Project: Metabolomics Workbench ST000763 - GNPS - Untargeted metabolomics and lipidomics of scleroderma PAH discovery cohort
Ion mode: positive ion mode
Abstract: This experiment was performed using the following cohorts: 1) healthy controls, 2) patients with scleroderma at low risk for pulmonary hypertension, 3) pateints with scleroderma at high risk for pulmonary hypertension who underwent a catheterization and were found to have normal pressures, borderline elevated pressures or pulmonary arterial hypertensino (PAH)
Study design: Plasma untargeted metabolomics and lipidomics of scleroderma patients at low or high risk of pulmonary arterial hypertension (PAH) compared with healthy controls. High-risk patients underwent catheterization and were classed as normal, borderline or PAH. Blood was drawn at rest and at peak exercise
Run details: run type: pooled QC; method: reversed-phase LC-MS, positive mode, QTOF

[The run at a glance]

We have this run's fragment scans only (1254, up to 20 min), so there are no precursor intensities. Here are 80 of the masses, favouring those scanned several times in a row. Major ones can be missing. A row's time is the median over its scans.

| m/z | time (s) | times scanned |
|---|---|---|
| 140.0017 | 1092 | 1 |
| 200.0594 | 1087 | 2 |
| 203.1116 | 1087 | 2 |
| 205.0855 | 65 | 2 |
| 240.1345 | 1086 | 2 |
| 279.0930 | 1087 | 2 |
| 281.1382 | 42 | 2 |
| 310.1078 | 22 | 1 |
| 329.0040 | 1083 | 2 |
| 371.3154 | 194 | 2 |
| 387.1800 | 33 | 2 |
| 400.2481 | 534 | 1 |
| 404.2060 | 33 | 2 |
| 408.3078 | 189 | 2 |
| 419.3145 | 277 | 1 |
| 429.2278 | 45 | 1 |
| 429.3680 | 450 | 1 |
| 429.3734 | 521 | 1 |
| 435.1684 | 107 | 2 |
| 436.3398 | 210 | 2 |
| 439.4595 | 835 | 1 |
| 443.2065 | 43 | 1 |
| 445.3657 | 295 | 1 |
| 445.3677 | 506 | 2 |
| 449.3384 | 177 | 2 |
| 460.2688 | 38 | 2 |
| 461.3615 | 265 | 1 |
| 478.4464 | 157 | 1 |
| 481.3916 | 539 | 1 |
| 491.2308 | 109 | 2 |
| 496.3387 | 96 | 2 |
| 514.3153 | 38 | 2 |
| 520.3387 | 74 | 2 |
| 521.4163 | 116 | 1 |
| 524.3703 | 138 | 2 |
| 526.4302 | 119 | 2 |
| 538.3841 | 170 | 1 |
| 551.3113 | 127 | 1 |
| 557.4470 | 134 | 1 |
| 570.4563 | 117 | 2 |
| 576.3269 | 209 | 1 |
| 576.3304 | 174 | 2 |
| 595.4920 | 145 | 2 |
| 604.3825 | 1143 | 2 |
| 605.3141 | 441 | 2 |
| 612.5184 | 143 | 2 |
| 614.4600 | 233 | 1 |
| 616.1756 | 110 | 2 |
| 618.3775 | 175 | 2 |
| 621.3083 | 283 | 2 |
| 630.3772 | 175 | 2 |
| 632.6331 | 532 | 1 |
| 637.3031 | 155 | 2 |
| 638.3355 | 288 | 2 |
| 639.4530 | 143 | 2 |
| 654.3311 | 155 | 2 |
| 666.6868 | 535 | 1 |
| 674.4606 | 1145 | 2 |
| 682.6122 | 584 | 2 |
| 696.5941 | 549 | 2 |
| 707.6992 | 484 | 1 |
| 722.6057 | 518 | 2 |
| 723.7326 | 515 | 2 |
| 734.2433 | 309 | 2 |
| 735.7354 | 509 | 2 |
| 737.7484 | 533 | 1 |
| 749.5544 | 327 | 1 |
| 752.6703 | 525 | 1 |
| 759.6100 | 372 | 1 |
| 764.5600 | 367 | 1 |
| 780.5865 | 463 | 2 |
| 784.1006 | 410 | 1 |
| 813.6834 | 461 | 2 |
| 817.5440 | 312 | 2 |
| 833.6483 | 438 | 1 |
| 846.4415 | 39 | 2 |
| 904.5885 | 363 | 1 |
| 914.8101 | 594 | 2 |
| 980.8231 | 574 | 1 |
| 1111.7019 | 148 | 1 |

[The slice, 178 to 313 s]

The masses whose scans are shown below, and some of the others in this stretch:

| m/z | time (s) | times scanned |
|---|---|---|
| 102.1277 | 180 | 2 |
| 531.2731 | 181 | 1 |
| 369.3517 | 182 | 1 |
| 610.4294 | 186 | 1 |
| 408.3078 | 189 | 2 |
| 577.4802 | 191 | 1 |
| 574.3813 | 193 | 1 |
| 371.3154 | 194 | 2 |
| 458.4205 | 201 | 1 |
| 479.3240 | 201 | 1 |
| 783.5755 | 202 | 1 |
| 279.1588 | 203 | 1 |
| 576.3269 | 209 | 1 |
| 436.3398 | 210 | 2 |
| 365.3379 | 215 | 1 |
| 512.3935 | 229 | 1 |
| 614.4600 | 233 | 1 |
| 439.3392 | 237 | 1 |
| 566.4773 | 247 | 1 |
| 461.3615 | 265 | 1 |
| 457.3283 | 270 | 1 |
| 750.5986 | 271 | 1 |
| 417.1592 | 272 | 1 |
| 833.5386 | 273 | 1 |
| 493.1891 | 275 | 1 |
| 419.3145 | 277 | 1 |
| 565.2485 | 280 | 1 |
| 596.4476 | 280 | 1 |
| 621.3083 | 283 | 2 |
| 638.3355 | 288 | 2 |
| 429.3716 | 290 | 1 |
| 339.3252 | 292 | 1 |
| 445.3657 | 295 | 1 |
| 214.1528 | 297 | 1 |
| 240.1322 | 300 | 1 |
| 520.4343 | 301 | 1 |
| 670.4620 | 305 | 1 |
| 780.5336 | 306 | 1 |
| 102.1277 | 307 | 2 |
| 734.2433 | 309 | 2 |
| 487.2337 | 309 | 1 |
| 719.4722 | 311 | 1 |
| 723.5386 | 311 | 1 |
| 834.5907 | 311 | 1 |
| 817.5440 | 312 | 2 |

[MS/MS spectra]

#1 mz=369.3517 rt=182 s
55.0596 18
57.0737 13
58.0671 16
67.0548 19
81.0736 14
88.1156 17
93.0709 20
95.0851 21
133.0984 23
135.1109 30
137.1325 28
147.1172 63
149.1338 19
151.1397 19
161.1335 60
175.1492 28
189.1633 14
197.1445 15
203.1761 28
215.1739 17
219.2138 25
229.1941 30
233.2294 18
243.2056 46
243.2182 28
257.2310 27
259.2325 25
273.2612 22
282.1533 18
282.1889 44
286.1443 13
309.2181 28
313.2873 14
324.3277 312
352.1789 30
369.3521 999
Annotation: Ion formula probably C27H45+.

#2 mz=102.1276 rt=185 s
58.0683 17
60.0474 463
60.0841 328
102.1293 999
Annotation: Ion formula probably C6H16N+.

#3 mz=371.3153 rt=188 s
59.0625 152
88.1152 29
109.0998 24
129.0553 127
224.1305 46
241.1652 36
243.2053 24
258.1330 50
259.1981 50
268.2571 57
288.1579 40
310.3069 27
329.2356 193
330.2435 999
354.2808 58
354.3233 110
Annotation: Ion formula probably C22H43O4+. This scan alone may not settle the call.

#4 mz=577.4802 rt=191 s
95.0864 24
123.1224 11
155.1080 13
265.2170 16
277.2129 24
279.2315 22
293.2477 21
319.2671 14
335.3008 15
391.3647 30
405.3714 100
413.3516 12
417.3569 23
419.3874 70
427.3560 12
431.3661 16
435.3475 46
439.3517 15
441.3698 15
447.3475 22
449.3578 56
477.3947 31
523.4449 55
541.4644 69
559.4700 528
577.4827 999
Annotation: Ion formula probably C36H65O5+. Confidence 0.56.
Peak formulas, by exact mass:
m/z 95.0864 C7H11+
m/z 279.2315 C18H31O2+
m/z 405.3714 C27H49O2+
m/z 417.3569 C24H49O5+
m/z 419.3874 C28H51O2+
m/z 435.3475 C27H47O4+
m/z 447.3475 C28H47O4+
m/z 477.3947 C30H53O4+
m/z 541.4644 C36H61O3+
m/z 559.4700 C36H63O4+
m/z 577.4827 C36H65O5+ precursor

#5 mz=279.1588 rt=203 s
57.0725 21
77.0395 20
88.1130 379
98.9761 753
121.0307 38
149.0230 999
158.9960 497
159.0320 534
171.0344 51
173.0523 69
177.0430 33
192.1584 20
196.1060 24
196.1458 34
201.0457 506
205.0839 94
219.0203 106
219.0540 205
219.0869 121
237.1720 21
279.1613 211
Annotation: Likely calcium adduct ion: CaC10H27N2O4+. Confidence 0.73.

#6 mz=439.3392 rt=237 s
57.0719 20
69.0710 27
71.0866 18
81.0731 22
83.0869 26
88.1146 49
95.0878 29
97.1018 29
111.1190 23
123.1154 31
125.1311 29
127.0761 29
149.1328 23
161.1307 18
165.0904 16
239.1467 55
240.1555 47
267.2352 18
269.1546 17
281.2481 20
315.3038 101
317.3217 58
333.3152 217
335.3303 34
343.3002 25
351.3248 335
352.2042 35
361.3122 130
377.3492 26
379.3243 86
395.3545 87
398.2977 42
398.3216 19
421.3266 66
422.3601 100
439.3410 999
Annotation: C26H47O5+; most likely C26H46O5 as [M+H]+. No structure assigned. Confidence 0.90.
Peak formulas, by exact mass:
m/z 69.0710 C5H9+
m/z 71.0866 C5H11+
m/z 97.1018 C7H13+
m/z 127.0761 C7H11O2+
m/z 149.1328 C11H17+
m/z 165.0904 C10H13O2+
m/z 281.2481 C18H33O2+
m/z 315.3038 C23H39+
m/z 317.3217 C23H41+
m/z 333.3152 C23H41O+
m/z 335.3303 C23H43O+
m/z 343.3002 C24H39O+
m/z 351.3248 C23H43O2+
m/z 361.3122 C24H41O2+
m/z 395.3545 C25H47O3+
m/z 439.3410 C26H47O5+ precursor
Candidates for C26H46O5 [M+H]+, with the chance of each:
46% CCCCCCCCCCCCCCCCCC=C1CC(CO)(COC(C)=O)OC1=O
54% none of these

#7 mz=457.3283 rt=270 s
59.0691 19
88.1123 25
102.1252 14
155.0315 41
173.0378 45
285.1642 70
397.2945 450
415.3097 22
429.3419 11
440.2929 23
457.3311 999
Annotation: Ion formula probably C27H46NaO4+. Another ion of the same compound would help confirm this.

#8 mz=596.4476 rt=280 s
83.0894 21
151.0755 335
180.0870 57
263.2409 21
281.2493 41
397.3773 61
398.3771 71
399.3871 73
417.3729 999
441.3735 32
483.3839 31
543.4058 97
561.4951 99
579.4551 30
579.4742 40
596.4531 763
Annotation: C34H62NO7+; most likely C34H58O7 as [M+NH4]+. No structure assigned. Confidence 0.95.
Peak formulas, by exact mass:
m/z 151.0755 C9H11O2+
m/z 180.0870 C6H14NO5+
m/z 281.2493 C18H33O2+
m/z 398.3771 C28H48N+
m/z 417.3729 C28H49O2+
m/z 543.4058 C34H55O5+
m/z 596.4531 C34H62NO7+ precursor
Candidates for C34H58O7 [M+NH4]+, with the chance of each:
8% Cc1c(OC2OC(CO)C(O)C(O)C2O)cc2c(c1C)OC(C)(CCCC(C)CCCC(C)CCCC(C)C)CC2 (in silico)
5% Cc1c(C)c2c(c(C3OC(CO)C(O)C(O)C3O)c1O)CCC(C)(CCCC(C)CCCC(C)CCCC(C)C)O2
87% none of these

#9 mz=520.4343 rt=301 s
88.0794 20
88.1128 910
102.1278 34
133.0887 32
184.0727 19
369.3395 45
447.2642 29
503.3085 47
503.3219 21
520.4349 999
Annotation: Small ions: 88.1128 C5H14N+. Ranked ion formulas (unconfirmed): C32H58NO4+ 0.63.

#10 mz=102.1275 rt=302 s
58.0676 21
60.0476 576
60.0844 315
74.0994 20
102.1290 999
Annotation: Ion formula probably C6H16N+.

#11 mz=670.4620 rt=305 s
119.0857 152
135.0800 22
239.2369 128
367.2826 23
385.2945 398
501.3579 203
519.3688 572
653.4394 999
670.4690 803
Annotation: Ion formula probably C40H64NO7+. Confidence 0.62.
Peak formulas, by exact mass:
m/z 119.0857 C9H11+
m/z 239.2369 C16H31O+
m/z 385.2945 C22H41O5+
m/z 501.3579 C31H49O5+
m/z 519.3688 C31H51O6+
m/z 653.4394 C40H61O7+
m/z 670.4690 C40H64NO7+ precursor

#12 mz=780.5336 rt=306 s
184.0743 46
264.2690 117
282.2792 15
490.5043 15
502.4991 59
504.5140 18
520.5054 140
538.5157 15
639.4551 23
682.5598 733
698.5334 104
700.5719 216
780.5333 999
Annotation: C40H78NO11S+; most likely C40H77NO11S as [M+H]+. No structure assigned. Confidence 0.96. Class: Sphingolipids.
Peak formulas, by exact mass:
m/z 264.2690 C18H34N+
m/z 502.4991 C34H64NO+
m/z 682.5598 C40H76NO7+
m/z 698.5334 C40H74O9+•
m/z 700.5719 C40H78NO8+
m/z 780.5333 C40H78NO11S+ precursor

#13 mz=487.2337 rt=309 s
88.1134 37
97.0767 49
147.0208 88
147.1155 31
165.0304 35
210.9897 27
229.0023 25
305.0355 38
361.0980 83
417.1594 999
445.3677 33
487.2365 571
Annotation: C24H41O6P2+; most likely C24H40O6P2 as [M+H]+. No structure assigned. Confidence 0.78.
Peak formulas, by exact mass:
m/z 147.0208 C5H8O3P+
m/z 361.0980 C15H23O6P2+
m/z 417.1594 C19H31O6P2+
m/z 487.2365 C24H41O6P2+ precursor
Candidates for C24H40O6P2 [M+H]+, with the chance of each:
20% CC(C)(C)COP1OCC2(CO1)COP(Oc1ccc(C(C)(C)C)cc1C(C)(C)C)OC2 (in silico)
80% none of these

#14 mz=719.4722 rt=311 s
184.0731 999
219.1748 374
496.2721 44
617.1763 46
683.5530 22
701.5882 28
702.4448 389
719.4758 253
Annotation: Ranked ion formulas (unconfirmed): C42H63N4O6+ 0.28.

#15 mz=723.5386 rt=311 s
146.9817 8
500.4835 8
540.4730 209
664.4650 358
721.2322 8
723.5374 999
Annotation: A weak lead: SM 34:2;O2, C39H77N2O6P, [M+Na]+. Confidence 0.55.
Peak formulas, by exact mass:
m/z 664.4650 C36H68NNaO6P+
m/z 723.5374 C39H77N2NaO6P+ precursor

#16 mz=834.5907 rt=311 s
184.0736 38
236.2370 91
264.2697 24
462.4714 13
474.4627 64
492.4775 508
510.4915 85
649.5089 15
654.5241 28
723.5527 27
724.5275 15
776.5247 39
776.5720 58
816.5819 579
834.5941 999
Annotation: A weak lead: Hex2Cer 32:1;O2, C44H83NO13, [M+H]+. Confidence 0.57.
Peak formulas, by exact mass:
m/z 236.2370 C16H30N+
m/z 264.2697 C18H34N+
m/z 492.4775 C32H62NO2+
m/z 510.4915 C32H64NO3+
m/z 816.5819 C44H82NO12+
m/z 834.5941 C44H84NO13+ precursor

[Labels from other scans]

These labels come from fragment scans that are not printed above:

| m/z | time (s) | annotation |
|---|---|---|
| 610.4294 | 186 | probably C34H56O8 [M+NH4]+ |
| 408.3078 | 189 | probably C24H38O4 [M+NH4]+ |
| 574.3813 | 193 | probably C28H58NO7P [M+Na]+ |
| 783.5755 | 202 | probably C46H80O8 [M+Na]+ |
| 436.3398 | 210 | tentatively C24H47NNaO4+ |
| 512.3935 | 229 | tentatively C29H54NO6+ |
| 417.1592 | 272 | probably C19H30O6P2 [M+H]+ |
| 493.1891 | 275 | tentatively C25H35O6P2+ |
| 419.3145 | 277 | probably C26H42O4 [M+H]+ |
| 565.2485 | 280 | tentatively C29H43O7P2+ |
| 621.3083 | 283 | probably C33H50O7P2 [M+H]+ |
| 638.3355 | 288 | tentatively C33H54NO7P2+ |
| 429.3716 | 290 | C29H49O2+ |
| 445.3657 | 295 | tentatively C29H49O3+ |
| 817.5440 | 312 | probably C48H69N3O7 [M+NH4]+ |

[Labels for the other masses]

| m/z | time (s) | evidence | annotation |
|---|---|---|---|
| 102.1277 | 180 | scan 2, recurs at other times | tentatively C6H16N+ (perhaps background, or a peak's tail) |
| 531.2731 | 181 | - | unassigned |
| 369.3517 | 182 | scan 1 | tentatively C27H45+ |
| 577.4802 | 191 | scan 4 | tentatively C36H65O5+ |
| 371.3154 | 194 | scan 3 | tentatively C22H43O4+ |
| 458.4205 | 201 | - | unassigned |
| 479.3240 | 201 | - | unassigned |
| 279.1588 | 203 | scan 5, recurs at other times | probably a calcium adduct ion (perhaps background, or a peak's tail) |
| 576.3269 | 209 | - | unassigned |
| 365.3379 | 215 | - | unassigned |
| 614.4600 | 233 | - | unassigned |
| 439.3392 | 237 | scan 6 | probably C26H46O5 [M+H]+ |
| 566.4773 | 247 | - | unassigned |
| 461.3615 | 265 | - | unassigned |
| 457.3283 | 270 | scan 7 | tentatively C27H46NaO4+ |
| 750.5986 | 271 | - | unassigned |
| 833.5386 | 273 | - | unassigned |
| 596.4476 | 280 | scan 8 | probably C34H58O7 [M+NH4]+ |
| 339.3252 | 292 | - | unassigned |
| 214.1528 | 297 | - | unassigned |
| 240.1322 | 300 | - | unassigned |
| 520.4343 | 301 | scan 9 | unassigned |
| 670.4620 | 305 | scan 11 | tentatively C40H64NO7+ |
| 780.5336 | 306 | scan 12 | probably C40H77NO11S [M+H]+ |
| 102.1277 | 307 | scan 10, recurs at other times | tentatively C6H16N+ (perhaps background, or a peak's tail) |
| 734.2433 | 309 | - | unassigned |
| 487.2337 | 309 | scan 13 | probably C24H40O6P2 [M+H]+ |
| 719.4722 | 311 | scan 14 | unassigned |
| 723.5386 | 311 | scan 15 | tentatively SM 34:2;O2, C39H77N2O6P [M+Na]+ |
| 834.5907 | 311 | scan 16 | tentatively Hex2Cer 32:1;O2, C44H83NO13 [M+H]+ |